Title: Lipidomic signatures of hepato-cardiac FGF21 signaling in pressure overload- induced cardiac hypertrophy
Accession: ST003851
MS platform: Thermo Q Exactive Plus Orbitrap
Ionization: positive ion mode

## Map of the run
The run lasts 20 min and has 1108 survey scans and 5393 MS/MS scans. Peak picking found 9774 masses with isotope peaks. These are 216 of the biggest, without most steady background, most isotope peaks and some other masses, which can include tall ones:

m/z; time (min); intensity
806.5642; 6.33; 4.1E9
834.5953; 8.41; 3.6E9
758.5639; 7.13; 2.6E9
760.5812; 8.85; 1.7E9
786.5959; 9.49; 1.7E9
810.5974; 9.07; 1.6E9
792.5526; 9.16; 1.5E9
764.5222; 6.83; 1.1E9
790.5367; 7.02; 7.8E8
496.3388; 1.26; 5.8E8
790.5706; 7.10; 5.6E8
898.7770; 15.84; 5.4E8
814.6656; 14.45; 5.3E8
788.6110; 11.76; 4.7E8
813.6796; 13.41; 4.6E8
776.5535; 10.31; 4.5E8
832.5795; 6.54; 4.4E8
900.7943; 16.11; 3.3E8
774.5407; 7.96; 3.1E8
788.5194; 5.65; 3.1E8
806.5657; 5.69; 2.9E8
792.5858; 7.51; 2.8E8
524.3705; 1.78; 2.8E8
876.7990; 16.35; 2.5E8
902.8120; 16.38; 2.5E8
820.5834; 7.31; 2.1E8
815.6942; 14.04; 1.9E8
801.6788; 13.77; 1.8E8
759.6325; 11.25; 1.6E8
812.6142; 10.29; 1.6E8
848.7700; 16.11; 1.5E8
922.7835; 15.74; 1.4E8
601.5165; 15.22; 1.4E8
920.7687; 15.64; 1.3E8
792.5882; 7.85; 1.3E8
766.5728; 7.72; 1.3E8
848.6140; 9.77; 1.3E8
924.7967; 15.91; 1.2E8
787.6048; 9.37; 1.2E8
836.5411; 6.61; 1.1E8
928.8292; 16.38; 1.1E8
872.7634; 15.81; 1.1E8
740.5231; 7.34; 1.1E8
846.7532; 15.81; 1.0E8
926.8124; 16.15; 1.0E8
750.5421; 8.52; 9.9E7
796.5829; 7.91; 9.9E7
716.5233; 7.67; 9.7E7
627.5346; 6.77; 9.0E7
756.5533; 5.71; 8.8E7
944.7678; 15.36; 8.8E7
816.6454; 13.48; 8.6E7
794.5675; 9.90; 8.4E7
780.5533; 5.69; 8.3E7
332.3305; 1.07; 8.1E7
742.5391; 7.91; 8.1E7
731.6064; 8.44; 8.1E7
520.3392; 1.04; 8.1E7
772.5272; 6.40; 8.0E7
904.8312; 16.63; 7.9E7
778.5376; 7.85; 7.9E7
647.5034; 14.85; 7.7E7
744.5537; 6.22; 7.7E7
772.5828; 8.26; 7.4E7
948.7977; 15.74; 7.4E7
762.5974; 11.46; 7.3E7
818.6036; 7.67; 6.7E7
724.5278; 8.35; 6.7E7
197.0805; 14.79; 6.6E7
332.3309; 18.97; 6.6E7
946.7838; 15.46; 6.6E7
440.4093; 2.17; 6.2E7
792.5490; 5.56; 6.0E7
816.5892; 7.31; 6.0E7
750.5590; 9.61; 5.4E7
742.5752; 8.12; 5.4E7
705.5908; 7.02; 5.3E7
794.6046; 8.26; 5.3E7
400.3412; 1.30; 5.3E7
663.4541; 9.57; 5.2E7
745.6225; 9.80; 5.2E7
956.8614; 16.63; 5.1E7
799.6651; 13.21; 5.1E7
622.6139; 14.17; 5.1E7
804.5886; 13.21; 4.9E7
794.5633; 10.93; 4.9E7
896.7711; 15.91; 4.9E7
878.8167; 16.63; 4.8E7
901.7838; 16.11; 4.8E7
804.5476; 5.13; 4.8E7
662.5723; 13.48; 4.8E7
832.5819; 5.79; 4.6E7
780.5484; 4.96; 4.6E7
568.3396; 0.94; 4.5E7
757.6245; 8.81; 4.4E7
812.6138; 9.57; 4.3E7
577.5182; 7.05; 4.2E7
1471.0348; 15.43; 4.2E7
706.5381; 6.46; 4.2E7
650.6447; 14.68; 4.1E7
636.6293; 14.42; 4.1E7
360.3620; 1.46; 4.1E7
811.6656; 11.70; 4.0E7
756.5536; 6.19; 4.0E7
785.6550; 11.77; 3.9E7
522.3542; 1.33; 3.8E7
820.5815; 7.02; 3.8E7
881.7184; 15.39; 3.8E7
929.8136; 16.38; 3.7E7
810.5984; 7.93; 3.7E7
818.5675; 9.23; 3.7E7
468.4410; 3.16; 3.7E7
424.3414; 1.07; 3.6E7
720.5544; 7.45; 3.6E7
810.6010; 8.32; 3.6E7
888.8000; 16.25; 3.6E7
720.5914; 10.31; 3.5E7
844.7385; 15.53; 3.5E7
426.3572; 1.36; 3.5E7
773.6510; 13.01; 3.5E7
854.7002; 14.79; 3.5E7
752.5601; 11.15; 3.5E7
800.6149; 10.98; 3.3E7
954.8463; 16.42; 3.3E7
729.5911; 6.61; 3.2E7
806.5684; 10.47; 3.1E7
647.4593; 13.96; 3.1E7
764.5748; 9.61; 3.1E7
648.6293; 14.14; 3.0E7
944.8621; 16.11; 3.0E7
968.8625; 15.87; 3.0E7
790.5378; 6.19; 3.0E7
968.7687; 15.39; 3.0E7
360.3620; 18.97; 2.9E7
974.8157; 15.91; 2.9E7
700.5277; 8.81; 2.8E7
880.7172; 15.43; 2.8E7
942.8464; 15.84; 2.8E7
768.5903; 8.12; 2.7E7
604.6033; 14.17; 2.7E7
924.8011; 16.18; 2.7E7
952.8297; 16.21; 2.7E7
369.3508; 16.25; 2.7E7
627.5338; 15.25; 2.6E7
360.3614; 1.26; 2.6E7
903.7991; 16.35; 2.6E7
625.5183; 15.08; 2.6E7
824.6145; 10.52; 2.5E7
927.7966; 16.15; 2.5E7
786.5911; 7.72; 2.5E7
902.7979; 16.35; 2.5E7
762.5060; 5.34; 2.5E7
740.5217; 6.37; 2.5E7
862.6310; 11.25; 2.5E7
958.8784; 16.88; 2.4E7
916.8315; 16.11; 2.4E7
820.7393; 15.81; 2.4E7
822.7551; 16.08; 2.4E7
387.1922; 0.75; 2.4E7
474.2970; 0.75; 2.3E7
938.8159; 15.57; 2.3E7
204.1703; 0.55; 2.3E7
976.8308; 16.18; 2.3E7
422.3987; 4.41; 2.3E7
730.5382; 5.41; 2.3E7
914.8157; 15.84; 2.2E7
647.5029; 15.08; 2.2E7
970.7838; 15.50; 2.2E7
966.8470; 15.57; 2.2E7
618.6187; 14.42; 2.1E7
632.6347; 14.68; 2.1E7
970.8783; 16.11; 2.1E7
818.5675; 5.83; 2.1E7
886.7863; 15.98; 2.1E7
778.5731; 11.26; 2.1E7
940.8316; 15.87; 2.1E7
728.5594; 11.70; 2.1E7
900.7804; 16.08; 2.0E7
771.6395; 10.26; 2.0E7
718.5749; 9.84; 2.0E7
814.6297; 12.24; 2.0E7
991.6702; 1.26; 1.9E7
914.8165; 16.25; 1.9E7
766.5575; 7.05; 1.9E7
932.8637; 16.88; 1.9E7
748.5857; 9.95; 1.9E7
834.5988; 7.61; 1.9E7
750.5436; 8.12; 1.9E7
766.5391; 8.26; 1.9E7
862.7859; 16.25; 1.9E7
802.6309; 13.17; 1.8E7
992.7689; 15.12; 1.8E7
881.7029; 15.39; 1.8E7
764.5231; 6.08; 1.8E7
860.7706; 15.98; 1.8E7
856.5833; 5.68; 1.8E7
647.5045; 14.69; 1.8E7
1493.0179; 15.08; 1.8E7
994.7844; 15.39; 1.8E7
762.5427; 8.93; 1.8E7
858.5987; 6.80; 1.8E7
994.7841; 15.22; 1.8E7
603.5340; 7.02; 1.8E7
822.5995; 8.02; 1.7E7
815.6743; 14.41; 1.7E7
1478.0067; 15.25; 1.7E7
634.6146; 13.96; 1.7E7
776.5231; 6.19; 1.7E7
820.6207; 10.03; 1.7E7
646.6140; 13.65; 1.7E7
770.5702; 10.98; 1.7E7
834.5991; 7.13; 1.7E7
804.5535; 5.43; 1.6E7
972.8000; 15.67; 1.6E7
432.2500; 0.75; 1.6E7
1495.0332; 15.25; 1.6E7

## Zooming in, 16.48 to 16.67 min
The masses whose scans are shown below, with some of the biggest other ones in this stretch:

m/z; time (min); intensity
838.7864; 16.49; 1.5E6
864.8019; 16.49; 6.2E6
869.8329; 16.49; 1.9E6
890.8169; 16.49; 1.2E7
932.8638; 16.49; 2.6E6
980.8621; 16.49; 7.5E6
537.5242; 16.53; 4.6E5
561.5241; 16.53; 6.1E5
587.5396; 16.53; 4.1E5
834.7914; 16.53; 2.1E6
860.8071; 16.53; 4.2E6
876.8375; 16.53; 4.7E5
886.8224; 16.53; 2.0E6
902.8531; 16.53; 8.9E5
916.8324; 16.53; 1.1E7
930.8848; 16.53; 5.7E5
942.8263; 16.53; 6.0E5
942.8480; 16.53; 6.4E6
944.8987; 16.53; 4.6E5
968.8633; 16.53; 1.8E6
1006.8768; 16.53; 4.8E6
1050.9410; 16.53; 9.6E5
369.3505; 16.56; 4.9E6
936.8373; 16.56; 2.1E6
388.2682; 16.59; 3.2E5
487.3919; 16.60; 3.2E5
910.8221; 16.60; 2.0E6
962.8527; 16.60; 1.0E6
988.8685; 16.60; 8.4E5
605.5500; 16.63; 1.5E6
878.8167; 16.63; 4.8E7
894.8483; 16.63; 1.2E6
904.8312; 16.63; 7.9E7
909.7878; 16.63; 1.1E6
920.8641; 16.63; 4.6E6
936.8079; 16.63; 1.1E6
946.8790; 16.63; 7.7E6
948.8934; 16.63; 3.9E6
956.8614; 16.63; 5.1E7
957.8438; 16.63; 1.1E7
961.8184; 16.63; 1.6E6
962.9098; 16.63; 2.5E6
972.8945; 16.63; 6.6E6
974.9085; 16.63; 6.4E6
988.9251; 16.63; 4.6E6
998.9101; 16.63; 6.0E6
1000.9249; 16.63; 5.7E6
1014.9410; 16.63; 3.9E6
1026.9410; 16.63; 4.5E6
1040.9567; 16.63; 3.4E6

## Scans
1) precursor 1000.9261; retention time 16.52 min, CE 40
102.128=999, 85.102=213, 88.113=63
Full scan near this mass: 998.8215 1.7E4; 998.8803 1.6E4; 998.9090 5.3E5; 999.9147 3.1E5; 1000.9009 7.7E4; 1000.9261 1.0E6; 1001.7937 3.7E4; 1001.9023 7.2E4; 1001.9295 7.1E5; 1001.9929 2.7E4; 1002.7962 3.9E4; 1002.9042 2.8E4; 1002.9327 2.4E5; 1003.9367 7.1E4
Tentative composition C64H122NO6+.
Peak assignments:
  85.102 = C6H13+

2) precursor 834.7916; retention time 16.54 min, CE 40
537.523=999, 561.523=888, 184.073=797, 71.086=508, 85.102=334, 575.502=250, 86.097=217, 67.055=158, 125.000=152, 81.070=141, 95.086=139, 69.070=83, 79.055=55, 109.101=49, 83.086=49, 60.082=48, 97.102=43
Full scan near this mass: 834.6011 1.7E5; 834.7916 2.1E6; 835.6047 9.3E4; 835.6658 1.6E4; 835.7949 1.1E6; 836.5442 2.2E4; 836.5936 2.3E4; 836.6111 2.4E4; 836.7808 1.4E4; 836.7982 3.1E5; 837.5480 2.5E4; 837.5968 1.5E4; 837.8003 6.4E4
Low-mass fragments fit 95.086 C7H11+, 86.097 C5H12N+, 85.102 C6H13+, 81.070 C6H9+, 79.055 C6H7+, 71.086 C5H11+, 69.070 C5H9+, 67.055 C5H7+.

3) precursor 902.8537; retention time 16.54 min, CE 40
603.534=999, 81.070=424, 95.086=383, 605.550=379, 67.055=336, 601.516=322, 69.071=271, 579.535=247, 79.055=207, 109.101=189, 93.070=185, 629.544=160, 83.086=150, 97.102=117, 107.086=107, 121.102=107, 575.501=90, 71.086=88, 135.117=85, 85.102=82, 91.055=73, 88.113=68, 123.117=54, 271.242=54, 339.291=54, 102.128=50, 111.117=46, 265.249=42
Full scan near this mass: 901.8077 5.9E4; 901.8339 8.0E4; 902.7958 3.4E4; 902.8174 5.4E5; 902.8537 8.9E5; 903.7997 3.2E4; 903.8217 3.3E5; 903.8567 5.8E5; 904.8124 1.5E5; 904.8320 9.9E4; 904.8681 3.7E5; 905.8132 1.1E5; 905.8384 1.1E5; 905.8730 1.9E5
Tentative composition C58H112NO5+.
Peak assignments:
  605.550 = C39H73O4+
  603.534 = C39H71O4+
  579.535 = C37H71O4+
  339.291 = C21H39O3+
  271.242 = C20H31+
  135.117 = C10H15+
  123.117 = C9H15+
  121.102 = C9H13+
  111.117 = C8H15+
  109.101 = C8H13+
  107.086 = C8H11+
  97.102 = C7H13+
  95.086 = C7H11+
  93.070 = C7H9+
  91.055 = C7H7+
  85.102 = C6H13+
  83.086 = C6H11+
  81.070 = C6H9+
  79.055 = C6H7+
  71.086 = C5H11+
  69.071 = C5H9+
  67.055 = C5H7+

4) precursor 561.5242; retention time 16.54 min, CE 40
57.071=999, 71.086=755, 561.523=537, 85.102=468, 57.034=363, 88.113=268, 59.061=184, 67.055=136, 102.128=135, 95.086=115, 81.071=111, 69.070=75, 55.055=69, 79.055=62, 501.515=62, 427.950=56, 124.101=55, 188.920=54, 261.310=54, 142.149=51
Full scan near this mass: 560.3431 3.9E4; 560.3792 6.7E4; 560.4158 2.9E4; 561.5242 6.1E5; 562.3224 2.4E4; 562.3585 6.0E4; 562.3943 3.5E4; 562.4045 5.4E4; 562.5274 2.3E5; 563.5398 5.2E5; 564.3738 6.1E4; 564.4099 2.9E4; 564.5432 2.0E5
Low-mass fragments fit 102.128 C6H16N+, 95.086 C7H11+, 88.113 C5H14N+, 85.102 C6H13+, 81.071 C6H9+, 79.055 C6H7+, 71.086 C5H11+, 69.070 C5H9+, 67.055 C5H7+, 59.061 C2H7N2+, 57.071 C4H9+, 57.034 C3H5O+, 55.055 C4H7+.

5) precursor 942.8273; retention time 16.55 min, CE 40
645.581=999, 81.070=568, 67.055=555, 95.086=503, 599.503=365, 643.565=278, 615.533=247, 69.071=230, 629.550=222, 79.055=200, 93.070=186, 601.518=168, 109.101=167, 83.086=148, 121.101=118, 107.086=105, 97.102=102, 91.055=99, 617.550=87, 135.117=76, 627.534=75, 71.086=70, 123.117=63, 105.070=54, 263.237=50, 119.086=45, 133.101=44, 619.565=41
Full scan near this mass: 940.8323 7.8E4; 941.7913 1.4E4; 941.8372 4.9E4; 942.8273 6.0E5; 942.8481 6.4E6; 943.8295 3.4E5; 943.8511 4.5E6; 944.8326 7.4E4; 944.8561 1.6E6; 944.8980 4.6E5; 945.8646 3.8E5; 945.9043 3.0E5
Tentative composition C60H110NO6+. The spectrum may be mixed.

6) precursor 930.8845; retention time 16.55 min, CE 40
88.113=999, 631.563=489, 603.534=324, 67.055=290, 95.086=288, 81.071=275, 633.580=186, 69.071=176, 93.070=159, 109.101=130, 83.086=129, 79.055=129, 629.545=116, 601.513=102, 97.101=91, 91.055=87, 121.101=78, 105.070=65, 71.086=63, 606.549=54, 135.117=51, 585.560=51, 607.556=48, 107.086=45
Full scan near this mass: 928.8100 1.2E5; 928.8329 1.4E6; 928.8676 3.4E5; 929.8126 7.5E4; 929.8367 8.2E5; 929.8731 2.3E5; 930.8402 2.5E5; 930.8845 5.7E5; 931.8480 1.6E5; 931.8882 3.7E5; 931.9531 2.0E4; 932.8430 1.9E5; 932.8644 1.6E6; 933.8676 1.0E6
Low-mass fragments fit 135.117 C10H15+, 121.101 C9H13+, 109.101 C8H13+, 105.070 C8H9+, 97.101 C7H13+, 95.086 C7H11+, 93.070 C7H9+, 91.055 C7H7+, 88.113 C5H14N+, 83.086 C6H11+, 81.071 C6H9+, 79.055 C6H7+, 71.086 C5H11+, 69.071 C5H9+, 67.055 C5H7+.

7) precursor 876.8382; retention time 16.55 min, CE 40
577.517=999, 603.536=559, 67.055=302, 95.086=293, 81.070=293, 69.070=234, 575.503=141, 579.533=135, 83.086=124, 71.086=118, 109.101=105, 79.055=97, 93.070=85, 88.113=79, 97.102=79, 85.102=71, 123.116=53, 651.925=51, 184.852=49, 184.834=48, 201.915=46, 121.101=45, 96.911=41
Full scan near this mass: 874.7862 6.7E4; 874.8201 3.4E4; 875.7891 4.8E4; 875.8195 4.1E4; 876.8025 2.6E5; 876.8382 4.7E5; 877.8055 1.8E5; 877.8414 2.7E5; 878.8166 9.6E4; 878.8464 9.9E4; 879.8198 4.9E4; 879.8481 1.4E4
C56H110NO5+; most likely C56H106O5 as [M+NH4]+. No structure assigned.
Peak assignments:
  579.533 = C37H71O4+
  577.517 = C37H69O4+
  121.101 = C9H13+
  109.101 = C8H13+
  97.102 = C7H13+
  95.086 = C7H11+
  93.070 = C7H9+
  85.102 = C6H13+
  83.086 = C6H11+
  81.070 = C6H9+
  79.055 = C6H7+
  71.086 = C5H11+
  69.070 = C5H9+
  67.055 = C5H7+

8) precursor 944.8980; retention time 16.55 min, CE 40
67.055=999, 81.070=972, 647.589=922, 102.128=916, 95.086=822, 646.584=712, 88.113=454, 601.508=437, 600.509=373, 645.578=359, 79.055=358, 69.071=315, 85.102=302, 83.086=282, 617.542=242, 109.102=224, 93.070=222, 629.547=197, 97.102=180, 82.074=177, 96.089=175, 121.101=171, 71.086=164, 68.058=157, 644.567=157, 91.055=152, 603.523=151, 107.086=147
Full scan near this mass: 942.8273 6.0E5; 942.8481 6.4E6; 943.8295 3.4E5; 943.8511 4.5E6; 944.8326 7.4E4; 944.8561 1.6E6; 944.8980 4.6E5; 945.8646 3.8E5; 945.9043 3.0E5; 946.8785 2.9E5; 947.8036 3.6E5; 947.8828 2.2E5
Tentative composition C61H118NO5+. This ion alone may not settle the call. The spectrum may be mixed.
Peak assignments:
  647.589 = C41H77NO4+•
  617.542 = C39H71NO4+•
  603.523 = C38H69NO4+•
  121.101 = C9H13+
  109.102 = C8H13+
  107.086 = C8H11+
  102.128 = C6H16N+
  97.102 = C7H13+
  95.086 = C7H11+
  93.070 = C7H9+
  91.055 = C7H7+
  88.113 = C5H14N+
  85.102 = C6H13+
  83.086 = C6H11+
  81.070 = C6H9+
  79.055 = C6H7+
  71.086 = C5H11+
  69.071 = C5H9+
  67.055 = C5H7+

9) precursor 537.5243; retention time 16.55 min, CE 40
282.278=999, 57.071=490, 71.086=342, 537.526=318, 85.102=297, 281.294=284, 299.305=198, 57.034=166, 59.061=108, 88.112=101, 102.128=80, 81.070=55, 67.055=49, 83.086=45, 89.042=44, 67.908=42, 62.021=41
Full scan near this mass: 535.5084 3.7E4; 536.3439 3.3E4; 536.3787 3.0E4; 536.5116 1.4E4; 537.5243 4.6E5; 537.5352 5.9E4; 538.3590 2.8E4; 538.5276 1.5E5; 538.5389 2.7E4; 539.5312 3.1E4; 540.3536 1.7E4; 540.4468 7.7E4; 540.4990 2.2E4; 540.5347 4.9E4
Low-mass fragments fit 102.128 C6H16N+, 88.112 C5H14N+, 85.102 C6H13+, 81.070 C6H9+, 71.086 C5H11+, 59.061 C2H7N2+, 57.071 C4H9+, 57.034 C3H5O+.

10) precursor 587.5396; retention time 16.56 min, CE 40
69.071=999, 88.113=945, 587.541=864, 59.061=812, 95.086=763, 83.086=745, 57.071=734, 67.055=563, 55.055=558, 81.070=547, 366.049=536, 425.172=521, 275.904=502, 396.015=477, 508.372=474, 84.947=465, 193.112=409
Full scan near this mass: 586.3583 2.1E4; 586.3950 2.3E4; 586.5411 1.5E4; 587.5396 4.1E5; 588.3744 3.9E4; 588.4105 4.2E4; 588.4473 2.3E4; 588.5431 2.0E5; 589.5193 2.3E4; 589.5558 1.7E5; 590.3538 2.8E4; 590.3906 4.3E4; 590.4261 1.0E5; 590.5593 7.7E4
Tentative composition C39H71O3+. This ion alone may not settle the call.

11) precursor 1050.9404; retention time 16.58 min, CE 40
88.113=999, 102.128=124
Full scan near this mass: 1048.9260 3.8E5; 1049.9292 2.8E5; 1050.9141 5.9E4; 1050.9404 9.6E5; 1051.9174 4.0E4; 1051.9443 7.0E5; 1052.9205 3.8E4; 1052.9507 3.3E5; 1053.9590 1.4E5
Low-mass fragments fit 102.128 C6H16N+, 88.113 C5H14N+.

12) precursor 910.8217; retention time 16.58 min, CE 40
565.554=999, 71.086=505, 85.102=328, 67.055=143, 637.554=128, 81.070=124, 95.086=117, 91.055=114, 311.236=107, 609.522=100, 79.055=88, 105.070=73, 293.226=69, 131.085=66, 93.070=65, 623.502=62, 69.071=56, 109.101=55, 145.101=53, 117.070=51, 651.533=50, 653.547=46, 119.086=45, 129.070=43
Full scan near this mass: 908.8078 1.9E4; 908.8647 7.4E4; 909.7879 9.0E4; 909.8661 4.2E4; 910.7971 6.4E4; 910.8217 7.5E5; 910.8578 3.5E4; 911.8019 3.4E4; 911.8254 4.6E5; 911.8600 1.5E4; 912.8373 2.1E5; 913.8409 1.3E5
Tentative composition C59H108NO5+.
Peak assignments:
  637.554 = C43H73O3+
  565.554 = C37H73O3+
  311.236 = C22H31O+
  293.226 = C22H29+
  145.101 = C11H13+
  131.085 = C10H11+
  129.070 = C10H9+
  119.086 = C9H11+
  117.070 = C9H9+
  109.101 = C8H13+
  105.070 = C8H9+
  95.086 = C7H11+
  93.070 = C7H9+
  91.055 = C7H7+
  85.102 = C6H13+
  81.070 = C6H9+
  79.055 = C6H7+
  71.086 = C5H11+
  69.071 = C5H9+
  67.055 = C5H7+

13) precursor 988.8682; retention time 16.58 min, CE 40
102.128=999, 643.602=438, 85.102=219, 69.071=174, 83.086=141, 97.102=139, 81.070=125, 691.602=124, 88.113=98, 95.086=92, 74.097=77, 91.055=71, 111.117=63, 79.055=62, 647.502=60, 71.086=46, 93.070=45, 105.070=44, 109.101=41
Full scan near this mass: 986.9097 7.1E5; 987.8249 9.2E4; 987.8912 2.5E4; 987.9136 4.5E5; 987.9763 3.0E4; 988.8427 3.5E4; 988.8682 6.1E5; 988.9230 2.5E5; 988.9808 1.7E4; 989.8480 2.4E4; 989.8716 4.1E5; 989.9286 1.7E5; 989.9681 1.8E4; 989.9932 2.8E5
Tentative composition C65H114NO5+.
Peak assignments:
  691.602 = C47H79O3+
  647.502 = C43H67O4+
  643.602 = C43H79O3+
  111.117 = C8H15+
  109.101 = C8H13+
  105.070 = C8H9+
  97.102 = C7H13+
  95.086 = C7H11+
  93.070 = C7H9+
  91.055 = C7H7+
  85.102 = C6H13+
  83.086 = C6H11+
  81.070 = C6H9+
  79.055 = C6H7+
  71.086 = C5H11+
  69.071 = C5H9+

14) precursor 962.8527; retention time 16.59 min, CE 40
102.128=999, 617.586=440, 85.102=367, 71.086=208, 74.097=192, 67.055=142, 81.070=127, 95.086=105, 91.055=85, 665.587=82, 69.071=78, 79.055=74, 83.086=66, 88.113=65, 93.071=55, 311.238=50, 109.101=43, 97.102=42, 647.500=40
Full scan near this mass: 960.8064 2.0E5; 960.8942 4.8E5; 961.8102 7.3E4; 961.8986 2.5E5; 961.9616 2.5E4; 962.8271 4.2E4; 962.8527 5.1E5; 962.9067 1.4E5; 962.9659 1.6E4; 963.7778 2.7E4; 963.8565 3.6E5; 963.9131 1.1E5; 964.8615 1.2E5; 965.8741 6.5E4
Tentative composition C63H112NO5+.
Peak assignments:
  665.587 = C45H77O3+
  617.586 = C41H77O3+
  311.238 = C22H31O+
  109.101 = C8H13+
  97.102 = C7H13+
  95.086 = C7H11+
  93.071 = C7H9+
  91.055 = C7H7+
  85.102 = C6H13+
  83.086 = C6H11+
  81.070 = C6H9+
  79.055 = C6H7+
  71.086 = C5H11+
  69.071 = C5H9+
  67.055 = C5H7+

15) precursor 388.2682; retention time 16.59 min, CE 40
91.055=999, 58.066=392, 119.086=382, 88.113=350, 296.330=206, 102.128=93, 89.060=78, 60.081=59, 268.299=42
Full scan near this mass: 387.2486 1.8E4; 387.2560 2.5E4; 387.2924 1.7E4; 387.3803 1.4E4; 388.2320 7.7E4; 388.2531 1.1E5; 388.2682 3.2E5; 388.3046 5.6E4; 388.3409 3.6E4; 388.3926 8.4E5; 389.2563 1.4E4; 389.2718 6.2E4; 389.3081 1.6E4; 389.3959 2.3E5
Formula candidates: C20H38NO6+, score 0.79. If C20H38NO6+: assigned product ions: 119.086 C9H11+, 102.128 C6H16N+, 91.055 C7H7+, 89.060 C4H9O2+, 88.113 C5H14N+, 60.081 C3H10N+, 58.066 C3H8N+. The spectrum may be mixed.

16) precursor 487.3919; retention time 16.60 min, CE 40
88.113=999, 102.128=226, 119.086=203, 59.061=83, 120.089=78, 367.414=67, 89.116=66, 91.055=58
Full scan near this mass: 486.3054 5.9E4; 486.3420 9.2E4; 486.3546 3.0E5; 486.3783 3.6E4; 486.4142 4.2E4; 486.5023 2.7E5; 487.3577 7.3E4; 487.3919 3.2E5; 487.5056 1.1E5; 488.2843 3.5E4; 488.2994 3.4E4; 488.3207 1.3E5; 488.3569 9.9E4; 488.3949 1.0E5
Low-mass fragments fit 119.086 C9H11+, 102.128 C6H16N+, 91.055 C7H7+, 88.113 C5H14N+, 59.061 C2H7N2+. Formula candidates: C27H55N2O3S+, score 0.44; C30H51N2O3+, score 0.08.

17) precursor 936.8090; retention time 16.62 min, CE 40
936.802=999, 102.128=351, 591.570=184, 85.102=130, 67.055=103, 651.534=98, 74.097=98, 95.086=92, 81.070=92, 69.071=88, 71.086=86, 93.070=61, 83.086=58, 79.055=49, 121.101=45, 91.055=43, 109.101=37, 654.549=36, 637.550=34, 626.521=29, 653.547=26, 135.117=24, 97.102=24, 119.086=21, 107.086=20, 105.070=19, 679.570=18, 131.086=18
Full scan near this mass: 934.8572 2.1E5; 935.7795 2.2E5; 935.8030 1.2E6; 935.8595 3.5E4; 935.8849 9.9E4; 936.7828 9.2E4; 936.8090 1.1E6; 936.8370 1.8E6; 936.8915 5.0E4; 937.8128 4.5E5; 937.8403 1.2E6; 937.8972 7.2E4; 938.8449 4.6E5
Tentative composition C59H108NaO6+. What was isolated is the M+1 isotope of that ion. The spectrum may be mixed.

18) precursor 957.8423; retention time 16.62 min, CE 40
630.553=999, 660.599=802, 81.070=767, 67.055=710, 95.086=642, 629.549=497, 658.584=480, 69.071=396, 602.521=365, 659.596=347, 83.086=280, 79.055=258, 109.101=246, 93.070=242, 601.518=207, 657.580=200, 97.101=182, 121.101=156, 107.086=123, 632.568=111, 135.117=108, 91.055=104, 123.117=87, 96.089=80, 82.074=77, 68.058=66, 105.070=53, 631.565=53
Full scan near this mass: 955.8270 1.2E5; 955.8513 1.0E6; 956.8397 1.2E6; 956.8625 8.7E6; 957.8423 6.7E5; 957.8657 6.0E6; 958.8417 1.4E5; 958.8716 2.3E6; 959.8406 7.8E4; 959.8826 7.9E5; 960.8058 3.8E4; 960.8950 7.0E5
Low-mass fragments fit 135.117 C10H15+, 123.117 C9H15+, 121.101 C9H13+, 109.101 C8H13+, 107.086 C8H11+, 105.070 C8H9+, 97.101 C7H13+, 95.086 C7H11+, 93.070 C7H9+, 91.055 C7H7+, 83.086 C6H11+, 81.070 C6H9+, 79.055 C6H7+, 69.071 C5H9+, 67.055 C5H7+. The spectrum may be mixed.

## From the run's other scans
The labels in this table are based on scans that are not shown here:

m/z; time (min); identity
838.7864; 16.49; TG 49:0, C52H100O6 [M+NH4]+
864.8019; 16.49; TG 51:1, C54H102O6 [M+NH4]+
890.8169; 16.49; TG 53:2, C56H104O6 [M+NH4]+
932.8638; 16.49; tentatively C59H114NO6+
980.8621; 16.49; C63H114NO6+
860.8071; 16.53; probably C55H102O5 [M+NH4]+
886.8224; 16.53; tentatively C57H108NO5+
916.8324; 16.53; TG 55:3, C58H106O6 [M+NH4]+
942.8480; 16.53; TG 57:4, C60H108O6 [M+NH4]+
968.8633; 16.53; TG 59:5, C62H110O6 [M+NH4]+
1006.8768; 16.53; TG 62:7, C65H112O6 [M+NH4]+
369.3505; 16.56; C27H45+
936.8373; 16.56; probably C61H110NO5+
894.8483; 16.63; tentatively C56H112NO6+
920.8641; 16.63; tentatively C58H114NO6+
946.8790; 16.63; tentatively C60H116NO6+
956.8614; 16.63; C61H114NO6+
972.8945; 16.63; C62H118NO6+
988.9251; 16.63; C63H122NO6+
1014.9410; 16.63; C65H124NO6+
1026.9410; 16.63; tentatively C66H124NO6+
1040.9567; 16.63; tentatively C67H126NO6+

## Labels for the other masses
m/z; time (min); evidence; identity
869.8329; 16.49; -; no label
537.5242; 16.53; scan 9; no label
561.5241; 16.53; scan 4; no label
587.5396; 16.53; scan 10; tentatively C39H71O3+
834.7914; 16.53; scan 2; no label
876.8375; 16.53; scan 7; probably C56H106O5 [M+NH4]+
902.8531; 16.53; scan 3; tentatively C58H112NO5+
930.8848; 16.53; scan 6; no label
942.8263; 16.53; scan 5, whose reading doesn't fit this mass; no label
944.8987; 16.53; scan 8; tentatively C61H118NO5+ (the spectrum may be mixed)
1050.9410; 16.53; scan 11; no label
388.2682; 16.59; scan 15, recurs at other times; no label (perhaps background, or a peak's tail)
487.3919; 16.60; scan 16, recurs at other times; no label (perhaps background, or a peak's tail)
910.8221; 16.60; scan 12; tentatively C59H108NO5+
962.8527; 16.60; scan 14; tentatively C63H112NO5+
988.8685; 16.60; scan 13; tentatively C65H114NO5+
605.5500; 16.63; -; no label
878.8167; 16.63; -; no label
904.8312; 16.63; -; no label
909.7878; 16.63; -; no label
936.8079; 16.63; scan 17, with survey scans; probably an isotope peak of 935.8031
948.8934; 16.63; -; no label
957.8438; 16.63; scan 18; no label
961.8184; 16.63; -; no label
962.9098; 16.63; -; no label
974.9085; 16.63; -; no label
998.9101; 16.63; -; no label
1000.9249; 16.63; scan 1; tentatively C64H122NO6+